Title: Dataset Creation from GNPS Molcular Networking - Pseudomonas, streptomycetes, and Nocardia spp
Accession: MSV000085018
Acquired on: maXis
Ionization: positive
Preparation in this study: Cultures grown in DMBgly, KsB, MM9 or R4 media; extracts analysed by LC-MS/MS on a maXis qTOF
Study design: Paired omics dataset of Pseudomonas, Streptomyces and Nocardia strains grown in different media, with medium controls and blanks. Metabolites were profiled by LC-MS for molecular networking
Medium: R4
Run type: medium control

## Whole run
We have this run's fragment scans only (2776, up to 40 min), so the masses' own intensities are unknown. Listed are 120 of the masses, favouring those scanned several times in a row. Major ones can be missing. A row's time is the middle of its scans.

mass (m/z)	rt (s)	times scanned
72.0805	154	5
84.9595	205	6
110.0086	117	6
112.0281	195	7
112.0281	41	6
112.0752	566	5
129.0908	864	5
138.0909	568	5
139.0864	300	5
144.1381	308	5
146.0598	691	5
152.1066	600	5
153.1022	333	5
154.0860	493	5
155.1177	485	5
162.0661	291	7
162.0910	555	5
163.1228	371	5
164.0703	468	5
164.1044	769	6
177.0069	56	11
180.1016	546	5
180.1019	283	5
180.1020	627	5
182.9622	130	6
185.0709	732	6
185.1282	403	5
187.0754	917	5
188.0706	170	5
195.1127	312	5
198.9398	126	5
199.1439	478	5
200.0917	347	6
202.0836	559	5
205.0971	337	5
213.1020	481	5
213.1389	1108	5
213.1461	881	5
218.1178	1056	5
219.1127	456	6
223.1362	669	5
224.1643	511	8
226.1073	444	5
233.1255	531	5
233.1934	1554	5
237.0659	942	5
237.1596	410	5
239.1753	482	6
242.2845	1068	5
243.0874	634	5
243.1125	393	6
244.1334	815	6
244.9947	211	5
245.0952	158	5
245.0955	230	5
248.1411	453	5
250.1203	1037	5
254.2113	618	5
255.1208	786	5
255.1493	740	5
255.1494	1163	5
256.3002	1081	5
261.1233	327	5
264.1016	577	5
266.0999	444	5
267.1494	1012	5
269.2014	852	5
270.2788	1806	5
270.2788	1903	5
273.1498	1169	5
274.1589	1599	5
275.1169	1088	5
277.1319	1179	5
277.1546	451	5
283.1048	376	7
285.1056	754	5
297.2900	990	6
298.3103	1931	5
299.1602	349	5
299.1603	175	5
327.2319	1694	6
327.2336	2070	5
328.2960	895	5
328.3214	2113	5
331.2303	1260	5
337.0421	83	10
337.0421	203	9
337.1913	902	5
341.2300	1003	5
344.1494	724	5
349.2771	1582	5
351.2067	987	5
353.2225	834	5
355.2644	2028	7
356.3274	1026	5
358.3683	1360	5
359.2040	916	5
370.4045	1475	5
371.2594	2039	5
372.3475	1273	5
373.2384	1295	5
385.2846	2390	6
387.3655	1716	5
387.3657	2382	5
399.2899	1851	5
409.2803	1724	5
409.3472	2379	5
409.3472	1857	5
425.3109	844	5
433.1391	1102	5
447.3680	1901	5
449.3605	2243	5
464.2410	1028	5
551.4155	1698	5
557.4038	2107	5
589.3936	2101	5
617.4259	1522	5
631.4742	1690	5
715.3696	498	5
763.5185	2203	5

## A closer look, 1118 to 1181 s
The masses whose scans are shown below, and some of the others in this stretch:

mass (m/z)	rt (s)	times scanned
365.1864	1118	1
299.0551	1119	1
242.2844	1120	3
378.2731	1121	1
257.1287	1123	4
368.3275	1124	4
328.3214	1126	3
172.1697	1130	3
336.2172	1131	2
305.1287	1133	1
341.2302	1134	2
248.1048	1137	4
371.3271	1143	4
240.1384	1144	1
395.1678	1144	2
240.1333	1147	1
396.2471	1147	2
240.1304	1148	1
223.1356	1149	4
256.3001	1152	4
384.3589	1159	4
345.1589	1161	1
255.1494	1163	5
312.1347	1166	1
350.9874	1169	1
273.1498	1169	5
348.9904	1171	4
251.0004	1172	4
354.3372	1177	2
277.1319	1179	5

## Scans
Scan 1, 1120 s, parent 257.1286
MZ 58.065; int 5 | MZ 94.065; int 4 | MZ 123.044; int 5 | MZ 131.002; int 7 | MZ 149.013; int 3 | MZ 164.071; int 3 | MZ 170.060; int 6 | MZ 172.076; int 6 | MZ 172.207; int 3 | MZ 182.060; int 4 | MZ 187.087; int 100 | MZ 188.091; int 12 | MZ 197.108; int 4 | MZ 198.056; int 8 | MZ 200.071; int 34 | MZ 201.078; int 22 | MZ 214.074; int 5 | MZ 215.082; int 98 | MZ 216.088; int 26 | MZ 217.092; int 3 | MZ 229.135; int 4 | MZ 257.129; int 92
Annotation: Putatively IPPD-Q (C15H16N2O2, [M+H]+): CC(C)NC1=CC(=O)C(Nc2ccccc2)=CC1=O.
Peak assignments: 58.065 C3H8N+; 94.065 C6H8N+ from *Nc1ccccc1; 123.044 C7H7O2+; 164.071 C9H10NO2+ from *C1=CC(=O)C(NC(C)C)=CC1=O; 170.060 C11H8NO+ (C4H9NO lost); 172.076 C11H10NO+ (C4H7NO lost); 187.087 C11H11N2O+ (C4H6O lost); 198.056 C12H8NO2+ from *C1=CC(=O)C(Nc2ccccc2)=CC1=O; 200.071 C12H10NO2+ from *C1=CC(=O)C(Nc2ccccc2)=CC1=O; 201.078 C12H11NO2+•; 215.082 C12H11N2O2+ (C3H6 lost); 229.135 C14H17N2O+ (CO lost); 257.129 C15H17N2O2+ precursor

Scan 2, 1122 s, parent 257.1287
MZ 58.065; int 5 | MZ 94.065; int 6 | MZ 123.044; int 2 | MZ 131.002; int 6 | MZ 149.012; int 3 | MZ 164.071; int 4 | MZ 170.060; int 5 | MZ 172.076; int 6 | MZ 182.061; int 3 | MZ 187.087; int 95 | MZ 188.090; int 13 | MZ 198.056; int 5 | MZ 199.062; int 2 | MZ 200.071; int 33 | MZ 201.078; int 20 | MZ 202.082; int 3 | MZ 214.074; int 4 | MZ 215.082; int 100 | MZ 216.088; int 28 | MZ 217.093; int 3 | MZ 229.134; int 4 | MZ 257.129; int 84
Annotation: Putatively IPPD-Q (C15H16N2O2, [M+H]+): CC(C)NC1=CC(=O)C(Nc2ccccc2)=CC1=O.
Peak assignments: 58.065 C3H8N+; 94.065 C6H8N+ from *Nc1ccccc1; 123.044 C7H7O2+; 164.071 C9H10NO2+ from *C1=CC(=O)C(NC(C)C)=CC1=O; 170.060 C11H8NO+ (C4H9NO lost); 172.076 C11H10NO+ (C4H7NO lost); 187.087 C11H11N2O+ (C4H6O lost); 198.056 C12H8NO2+ from *C1=CC(=O)C(Nc2ccccc2)=CC1=O; 200.071 C12H10NO2+ from *C1=CC(=O)C(Nc2ccccc2)=CC1=O; 201.078 C12H11NO2+•; 215.082 C12H11N2O2+ (C3H6 lost); 229.134 C14H17N2O+ (CO lost); 257.129 C15H17N2O2+ precursor

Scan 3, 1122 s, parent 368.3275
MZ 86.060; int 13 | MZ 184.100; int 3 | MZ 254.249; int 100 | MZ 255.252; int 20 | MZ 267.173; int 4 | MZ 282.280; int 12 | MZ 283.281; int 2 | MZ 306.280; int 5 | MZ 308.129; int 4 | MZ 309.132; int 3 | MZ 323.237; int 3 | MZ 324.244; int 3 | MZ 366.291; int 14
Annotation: Low-mass fragments fit 86.060 C4H8NO+. Formula candidates: C21H42N3O2+ 0.15.

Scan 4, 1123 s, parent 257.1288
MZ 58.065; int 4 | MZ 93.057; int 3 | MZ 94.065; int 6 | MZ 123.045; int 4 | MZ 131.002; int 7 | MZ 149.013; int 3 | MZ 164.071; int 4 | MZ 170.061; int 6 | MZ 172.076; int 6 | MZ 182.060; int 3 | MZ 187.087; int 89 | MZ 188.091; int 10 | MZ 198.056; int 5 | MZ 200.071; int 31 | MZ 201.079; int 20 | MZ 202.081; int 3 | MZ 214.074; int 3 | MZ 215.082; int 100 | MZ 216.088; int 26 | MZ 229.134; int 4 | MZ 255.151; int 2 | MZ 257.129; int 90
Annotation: C15H16N2O2, seen as [M+H]+. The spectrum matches IPPD-Q, CC(C)NC1=CC(=O)C(Nc2ccccc2)=CC1=O (MSI level 2).
Peak assignments: 58.065 C3H8N+; 94.065 C6H8N+ from *Nc1ccccc1; 123.045 C7H7O2+; 164.071 C9H10NO2+ from *C1=CC(=O)C(NC(C)C)=CC1=O; 170.061 C11H8NO+ (C4H9NO lost); 172.076 C11H10NO+ (C4H7NO lost); 187.087 C11H11N2O+ (C4H6O lost); 198.056 C12H8NO2+ from *C1=CC(=O)C(Nc2ccccc2)=CC1=O; 200.071 C12H10NO2+ from *C1=CC(=O)C(Nc2ccccc2)=CC1=O; 201.079 C12H11NO2+•; 215.082 C12H11N2O2+ (C3H6 lost); 229.134 C14H17N2O+ (CO lost); 257.129 C15H17N2O2+ precursor

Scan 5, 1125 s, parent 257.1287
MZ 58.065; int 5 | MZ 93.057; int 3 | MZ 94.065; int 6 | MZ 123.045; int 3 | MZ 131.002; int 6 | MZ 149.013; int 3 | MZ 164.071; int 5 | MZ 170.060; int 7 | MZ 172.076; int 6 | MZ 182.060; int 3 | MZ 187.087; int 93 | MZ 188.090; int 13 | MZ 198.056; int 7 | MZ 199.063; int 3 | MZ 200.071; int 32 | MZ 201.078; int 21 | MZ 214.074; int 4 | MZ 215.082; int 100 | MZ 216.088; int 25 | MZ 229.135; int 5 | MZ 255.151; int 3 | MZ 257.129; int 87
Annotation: Neutral formula C15H16N2O2 ([M+H]+); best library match IPPD-Q, SMILES CC(C)NC1=CC(=O)C(Nc2ccccc2)=CC1=O.
Peak assignments: 58.065 C3H8N+; 94.065 C6H8N+ from *Nc1ccccc1; 164.071 C9H10NO2+ from *C1=CC(=O)C(NC(C)C)=CC1=O; 170.060 C11H8NO+ (C4H9NO lost); 172.076 C11H10NO+ (C4H7NO lost); 187.087 C11H11N2O+ (C4H6O lost); 198.056 C12H8NO2+ from *C1=CC(=O)C(Nc2ccccc2)=CC1=O; 200.071 C12H10NO2+ from *C1=CC(=O)C(Nc2ccccc2)=CC1=O; 201.078 C12H11NO2+•; 215.082 C12H11N2O2+ (C3H6 lost); 229.135 C14H17N2O+ (CO lost); 257.129 C15H17N2O2+ precursor

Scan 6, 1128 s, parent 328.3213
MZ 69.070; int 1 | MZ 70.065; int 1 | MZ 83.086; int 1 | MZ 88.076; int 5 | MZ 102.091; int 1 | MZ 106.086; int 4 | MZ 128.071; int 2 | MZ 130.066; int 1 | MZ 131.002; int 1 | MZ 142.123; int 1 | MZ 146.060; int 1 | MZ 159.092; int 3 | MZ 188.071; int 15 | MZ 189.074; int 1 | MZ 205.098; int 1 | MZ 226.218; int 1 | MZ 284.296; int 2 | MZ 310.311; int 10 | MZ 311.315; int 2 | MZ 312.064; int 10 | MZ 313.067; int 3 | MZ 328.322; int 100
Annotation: The ion is C20H42NO2+.

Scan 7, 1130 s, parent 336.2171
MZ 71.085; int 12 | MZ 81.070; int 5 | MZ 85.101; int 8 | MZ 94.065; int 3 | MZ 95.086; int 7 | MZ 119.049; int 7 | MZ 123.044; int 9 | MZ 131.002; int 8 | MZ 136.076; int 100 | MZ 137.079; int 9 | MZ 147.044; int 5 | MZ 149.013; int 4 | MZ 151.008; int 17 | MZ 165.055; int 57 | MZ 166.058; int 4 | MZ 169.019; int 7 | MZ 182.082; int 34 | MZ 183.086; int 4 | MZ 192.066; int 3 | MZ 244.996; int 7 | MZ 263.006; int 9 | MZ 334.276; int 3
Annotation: C19H29NO4, [M+H]+: C10:0 N-Acyl Tyrosine or an isomer (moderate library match). CCCCCCCCCC(=O)NC(Cc1ccc(O)cc1)C(=O)O.
Peak assignments: 71.085 C5H11+; 81.070 C6H9+; 85.101 C6H13+; 95.086 C7H11+; 119.049 C8H7O+; 123.044 C7H7O2+; 136.076 C8H10NO+; 147.044 C9H7O2+; 165.055 C9H9O3+; 182.082 C9H12NO3+

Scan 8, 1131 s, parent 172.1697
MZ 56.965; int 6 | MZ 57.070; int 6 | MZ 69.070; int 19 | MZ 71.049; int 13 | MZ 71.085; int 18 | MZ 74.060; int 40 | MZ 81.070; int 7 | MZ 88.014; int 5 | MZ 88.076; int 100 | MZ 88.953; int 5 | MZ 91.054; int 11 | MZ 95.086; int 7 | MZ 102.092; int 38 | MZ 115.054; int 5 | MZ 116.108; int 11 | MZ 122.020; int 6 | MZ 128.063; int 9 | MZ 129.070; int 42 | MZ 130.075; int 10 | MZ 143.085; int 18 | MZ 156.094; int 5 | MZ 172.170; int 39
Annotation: [M+H]+ of C10H21NO; best candidate, uncertain: Decanamide, CCCCCCCCCC(N)=O. Estimated probability 0.69.
Peak assignments: 57.070 C4H9+; 69.070 C5H9+; 71.049 C4H7O+; 71.085 C5H11+; 74.060 C3H8NO+ (C7H14 lost); 81.070 C6H9+; 88.076 C4H10NO+ (C6H12 lost); 95.086 C7H11+; 102.092 C5H12NO+ (C5H10 lost); 116.108 C6H14NO+ (C4H8 lost); 172.170 C10H22NO+ precursor
Ranked candidates for C10H21NO [M+H]+: Decanamide, CCCCCCCCCC(N)=O, p=0.69; not listed, p=0.31

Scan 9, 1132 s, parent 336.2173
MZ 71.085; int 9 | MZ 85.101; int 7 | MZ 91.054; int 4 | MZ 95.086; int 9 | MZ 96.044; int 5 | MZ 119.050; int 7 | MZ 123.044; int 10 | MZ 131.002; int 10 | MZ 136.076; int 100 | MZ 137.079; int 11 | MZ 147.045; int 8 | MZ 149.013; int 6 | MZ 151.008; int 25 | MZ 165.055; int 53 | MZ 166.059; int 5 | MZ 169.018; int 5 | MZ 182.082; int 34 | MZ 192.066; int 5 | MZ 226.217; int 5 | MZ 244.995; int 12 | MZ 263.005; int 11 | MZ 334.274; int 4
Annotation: C19H29NO4, [M+H]+: C10:0 N-Acyl Tyrosine or an isomer (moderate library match). CCCCCCCCCC(=O)NC(Cc1ccc(O)cc1)C(=O)O.
Peak assignments: 71.085 C5H11+; 85.101 C6H13+; 91.054 C7H7+; 95.086 C7H11+; 119.050 C8H7O+; 123.044 C7H7O2+; 136.076 C8H10NO+; 147.045 C9H7O2+; 165.055 C9H9O3+; 182.082 C9H12NO3+

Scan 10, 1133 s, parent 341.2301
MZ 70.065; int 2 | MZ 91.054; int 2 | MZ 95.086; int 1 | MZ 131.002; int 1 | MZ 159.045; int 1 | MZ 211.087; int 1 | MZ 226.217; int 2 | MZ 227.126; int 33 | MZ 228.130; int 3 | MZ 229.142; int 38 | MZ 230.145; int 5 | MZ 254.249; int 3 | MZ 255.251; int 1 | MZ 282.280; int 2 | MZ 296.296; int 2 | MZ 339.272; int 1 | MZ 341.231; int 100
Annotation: Low-mass fragments fit 91.054 C7H7+.

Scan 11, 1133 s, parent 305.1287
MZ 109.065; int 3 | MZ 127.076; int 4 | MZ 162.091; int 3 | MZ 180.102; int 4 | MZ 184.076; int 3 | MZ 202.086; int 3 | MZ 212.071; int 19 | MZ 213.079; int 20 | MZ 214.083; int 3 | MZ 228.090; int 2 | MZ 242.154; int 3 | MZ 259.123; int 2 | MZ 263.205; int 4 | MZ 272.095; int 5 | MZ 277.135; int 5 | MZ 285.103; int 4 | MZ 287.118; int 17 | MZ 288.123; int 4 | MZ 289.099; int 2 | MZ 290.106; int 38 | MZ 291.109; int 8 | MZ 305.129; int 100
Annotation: Likely formula C19H16N2O2 ([M+H]+, ion C19H17N2O2+). Estimated probability 0.93.
Peak assignments: 109.065 C7H9O+; 127.076 C7H11O2+; 162.091 C10H12NO+; 184.076 C12H10NO+; 202.086 C12H12NO2+; 212.071 C13H10NO2+ (C6H7N lost); 213.079 C13H11NO2+•; 259.123 C18H15N2+ (CH2O2 lost); 272.095 C18H12N2O+•; 277.135 C18H17N2O+ (CO lost); 287.118 C19H15N2O+ (H2O lost); 289.099 C18H13N2O2+ (CH4 lost); 290.106 C18H14N2O2+•; 305.129 C19H17N2O2+ precursor
Ranked candidates for C19H16N2O2 [M+H]+: 2,5-dianilino-3-methylcyclohexa-2,5-diene-1,4-dione, CC1=C(Nc2ccccc2)C(=O)C=C(Nc2ccccc2)C1=O, p=0.07; 3,5-dianilino-2-methylcyclohexa-2,5-diene-1,4-dione, CC1=C(Nc2ccccc2)C(=O)C(Nc2ccccc2)=CC1=O, p=0.05; not listed, p=0.88

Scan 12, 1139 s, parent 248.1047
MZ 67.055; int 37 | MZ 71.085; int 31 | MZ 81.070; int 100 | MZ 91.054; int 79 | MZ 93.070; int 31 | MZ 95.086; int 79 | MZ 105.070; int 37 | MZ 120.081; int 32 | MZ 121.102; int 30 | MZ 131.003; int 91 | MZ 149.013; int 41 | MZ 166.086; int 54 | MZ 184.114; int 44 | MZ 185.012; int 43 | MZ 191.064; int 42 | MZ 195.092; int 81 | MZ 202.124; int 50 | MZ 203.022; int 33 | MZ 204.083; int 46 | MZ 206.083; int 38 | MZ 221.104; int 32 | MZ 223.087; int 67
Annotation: Low-mass fragments fit 121.102 C9H13+, 120.081 C8H10N+, 105.070 C8H9+, 95.086 C7H11+, 93.070 C7H9+, 91.054 C7H7+, 81.070 C6H9+, 71.085 C5H11+, 67.055 C5H7+.

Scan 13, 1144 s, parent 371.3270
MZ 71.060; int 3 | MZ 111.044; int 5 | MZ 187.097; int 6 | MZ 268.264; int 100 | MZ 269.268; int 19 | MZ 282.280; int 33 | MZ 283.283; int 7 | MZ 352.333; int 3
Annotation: The ion is C21H43N2O3+. Estimated probability 0.99.
Peak assignments: 111.044 C6H7O2+; 268.264 C17H34NO+; 282.280 C18H36NO+ (C3H7NO2 lost)

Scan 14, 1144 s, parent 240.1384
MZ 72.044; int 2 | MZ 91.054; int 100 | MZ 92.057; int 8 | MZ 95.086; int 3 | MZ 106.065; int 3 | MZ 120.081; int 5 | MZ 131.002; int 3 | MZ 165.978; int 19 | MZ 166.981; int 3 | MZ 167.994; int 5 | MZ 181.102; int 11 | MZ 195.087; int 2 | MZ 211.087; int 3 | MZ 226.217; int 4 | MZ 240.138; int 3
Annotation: Ion formula probably C16H18NO+. This spectrum alone may not be enough to confirm it. Estimated probability 0.65.
Peak assignments: 91.054 C7H7+; 120.081 C8H10N+; 181.102 C14H13+ (C2H5NO lost)

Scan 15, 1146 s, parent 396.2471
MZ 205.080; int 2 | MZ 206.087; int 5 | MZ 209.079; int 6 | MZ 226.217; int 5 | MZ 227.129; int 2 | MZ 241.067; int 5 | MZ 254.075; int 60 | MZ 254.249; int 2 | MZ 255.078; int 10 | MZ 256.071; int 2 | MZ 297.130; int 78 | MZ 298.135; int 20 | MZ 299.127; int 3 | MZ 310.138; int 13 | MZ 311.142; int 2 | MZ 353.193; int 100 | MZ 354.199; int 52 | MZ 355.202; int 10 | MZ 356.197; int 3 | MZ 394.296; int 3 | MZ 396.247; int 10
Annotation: Ion formula probably C24H34N3S+. Estimated probability 0.65.
Peak assignments: 254.075 C14H12N3S+; 297.130 C17H19N3S+•; 310.138 C18H20N3S+ (C6H14 lost); 353.193 C21H27N3S+•; 354.199 C21H28N3S+ (C3H6 lost); 396.247 C24H34N3S+ precursor

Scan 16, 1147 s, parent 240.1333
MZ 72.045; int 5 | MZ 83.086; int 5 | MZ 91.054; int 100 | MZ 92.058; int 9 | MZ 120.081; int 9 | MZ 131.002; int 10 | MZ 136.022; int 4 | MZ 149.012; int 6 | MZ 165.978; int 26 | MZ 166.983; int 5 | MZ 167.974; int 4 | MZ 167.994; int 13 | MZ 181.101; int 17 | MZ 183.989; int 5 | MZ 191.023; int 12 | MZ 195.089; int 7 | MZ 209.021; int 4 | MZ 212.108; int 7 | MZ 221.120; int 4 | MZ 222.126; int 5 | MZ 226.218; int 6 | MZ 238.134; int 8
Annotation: Low-mass fragments fit 120.081 C8H10N+, 91.054 C7H7+, 72.045 C3H6NO+. Formula candidates: C11H18N3O3+ 0.40.

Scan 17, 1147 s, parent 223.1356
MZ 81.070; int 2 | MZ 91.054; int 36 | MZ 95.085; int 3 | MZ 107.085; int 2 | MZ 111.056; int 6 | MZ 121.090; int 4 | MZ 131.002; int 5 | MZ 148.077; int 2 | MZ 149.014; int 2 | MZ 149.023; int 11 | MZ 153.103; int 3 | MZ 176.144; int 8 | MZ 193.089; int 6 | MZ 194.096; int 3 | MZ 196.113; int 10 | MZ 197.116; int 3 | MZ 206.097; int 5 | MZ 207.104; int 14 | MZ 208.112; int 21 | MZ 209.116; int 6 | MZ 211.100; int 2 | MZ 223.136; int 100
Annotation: Not annotated.

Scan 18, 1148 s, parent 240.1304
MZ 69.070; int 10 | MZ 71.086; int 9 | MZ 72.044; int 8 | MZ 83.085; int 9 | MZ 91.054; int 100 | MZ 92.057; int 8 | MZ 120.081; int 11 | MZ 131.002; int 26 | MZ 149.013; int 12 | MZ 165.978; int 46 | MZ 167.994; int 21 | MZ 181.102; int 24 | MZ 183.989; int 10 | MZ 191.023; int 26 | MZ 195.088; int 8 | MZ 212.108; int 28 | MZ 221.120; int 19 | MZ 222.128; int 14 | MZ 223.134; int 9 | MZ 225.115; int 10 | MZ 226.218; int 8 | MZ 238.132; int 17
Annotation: Low-mass fragments fit 83.085 C6H11+, 72.044 C3H6NO+, 71.086 C5H11+, 69.070 C5H9+.

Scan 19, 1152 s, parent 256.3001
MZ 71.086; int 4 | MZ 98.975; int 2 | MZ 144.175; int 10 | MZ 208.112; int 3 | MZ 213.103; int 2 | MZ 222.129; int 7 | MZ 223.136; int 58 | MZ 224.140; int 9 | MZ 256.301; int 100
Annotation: Ion formula probably C17H38N+.

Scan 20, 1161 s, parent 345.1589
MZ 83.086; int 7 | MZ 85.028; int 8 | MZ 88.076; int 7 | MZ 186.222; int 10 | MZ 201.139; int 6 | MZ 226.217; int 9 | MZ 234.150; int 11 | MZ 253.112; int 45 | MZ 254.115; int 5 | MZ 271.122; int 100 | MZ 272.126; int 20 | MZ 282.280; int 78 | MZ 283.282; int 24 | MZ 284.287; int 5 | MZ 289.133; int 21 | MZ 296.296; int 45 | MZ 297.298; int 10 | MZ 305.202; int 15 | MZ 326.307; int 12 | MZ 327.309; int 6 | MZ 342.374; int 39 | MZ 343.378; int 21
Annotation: Low-mass fragments fit 88.076 C4H10NO+, 85.028 C4H5O2+, 83.086 C6H11+.

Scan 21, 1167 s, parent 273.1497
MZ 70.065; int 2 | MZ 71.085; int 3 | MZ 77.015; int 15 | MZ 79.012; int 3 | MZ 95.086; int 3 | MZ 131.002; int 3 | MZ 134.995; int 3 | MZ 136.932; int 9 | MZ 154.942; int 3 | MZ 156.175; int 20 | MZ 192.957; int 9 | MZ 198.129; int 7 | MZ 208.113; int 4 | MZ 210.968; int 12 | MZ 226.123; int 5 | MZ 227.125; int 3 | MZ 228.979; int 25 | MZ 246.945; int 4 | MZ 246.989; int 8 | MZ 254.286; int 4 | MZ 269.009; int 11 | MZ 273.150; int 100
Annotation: Low-mass fragments fit 95.086 C7H11+, 71.085 C5H11+, 70.065 C4H8N+.

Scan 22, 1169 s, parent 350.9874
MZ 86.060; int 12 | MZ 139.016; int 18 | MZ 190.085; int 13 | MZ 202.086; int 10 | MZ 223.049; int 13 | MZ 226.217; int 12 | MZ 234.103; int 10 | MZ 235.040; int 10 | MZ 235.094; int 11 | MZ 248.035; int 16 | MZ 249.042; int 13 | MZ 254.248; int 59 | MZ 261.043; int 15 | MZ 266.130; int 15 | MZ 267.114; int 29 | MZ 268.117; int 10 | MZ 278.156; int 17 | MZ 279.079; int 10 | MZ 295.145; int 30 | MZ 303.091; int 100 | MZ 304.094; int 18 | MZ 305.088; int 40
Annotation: Low-mass fragments fit 86.060 C4H8NO+.

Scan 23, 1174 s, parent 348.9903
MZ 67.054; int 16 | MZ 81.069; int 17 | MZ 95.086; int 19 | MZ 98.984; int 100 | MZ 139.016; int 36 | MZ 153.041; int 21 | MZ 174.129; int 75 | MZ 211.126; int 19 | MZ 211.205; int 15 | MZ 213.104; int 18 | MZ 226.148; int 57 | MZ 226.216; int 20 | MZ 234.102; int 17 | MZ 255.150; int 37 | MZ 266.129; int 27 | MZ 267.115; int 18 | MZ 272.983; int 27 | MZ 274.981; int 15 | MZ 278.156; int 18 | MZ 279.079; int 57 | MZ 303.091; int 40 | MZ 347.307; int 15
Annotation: Low-mass fragments fit 95.086 C7H11+, 81.069 C6H9+, 67.054 C5H7+.

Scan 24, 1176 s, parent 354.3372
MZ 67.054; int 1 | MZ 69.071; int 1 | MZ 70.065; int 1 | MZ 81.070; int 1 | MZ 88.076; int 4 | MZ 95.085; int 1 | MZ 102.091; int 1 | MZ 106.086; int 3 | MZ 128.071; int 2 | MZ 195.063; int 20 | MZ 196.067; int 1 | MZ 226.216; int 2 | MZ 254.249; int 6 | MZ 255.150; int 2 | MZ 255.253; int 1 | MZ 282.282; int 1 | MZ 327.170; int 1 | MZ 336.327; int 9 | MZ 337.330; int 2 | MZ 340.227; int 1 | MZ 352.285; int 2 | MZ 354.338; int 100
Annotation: Ion formula probably C22H44NO2+.

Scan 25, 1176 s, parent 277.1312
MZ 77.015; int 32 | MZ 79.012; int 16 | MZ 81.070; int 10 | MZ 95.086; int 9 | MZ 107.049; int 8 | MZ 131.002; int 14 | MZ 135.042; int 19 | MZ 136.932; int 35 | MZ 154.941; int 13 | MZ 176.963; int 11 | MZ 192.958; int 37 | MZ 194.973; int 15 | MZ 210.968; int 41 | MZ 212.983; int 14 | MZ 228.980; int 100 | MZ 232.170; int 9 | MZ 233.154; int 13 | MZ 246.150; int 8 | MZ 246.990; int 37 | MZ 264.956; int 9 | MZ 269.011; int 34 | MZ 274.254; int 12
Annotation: Reads as iron adduct ion (FeC11H27NO3+). Estimated probability 0.78.

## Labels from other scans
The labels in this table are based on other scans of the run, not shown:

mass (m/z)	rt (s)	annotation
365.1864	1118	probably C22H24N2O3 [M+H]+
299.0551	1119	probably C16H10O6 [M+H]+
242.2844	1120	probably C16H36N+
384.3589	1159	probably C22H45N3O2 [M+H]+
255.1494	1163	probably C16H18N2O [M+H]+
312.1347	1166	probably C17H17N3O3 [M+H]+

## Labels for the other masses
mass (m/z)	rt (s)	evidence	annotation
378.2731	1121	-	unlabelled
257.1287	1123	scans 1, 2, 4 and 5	putatively IPPD-Q, C15H16N2O2 [M+H]+, usually a lab contaminant
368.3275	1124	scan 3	unlabelled
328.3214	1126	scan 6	probably C20H42NO2+
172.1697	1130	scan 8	tentatively Decanamide, C10H21NO [M+H]+
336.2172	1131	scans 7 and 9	tentatively C10:0 N-Acyl Tyrosine or an isomer, C19H29NO4 [M+H]+
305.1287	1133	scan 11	probably C19H16N2O2 [M+H]+
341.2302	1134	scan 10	unlabelled
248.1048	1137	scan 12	unlabelled
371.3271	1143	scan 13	C21H43N2O3+
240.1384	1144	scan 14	tentatively C16H18NO+
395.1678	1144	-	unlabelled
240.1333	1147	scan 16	unlabelled
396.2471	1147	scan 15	tentatively C24H34N3S+
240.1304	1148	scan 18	unlabelled
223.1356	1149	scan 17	unlabelled
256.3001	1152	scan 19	tentatively C17H38N+
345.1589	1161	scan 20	unlabelled
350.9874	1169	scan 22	unlabelled
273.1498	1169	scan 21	unlabelled
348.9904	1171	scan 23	unlabelled
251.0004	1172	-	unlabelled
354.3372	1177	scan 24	tentatively C22H44NO2+
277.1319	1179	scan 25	probably an iron adduct ion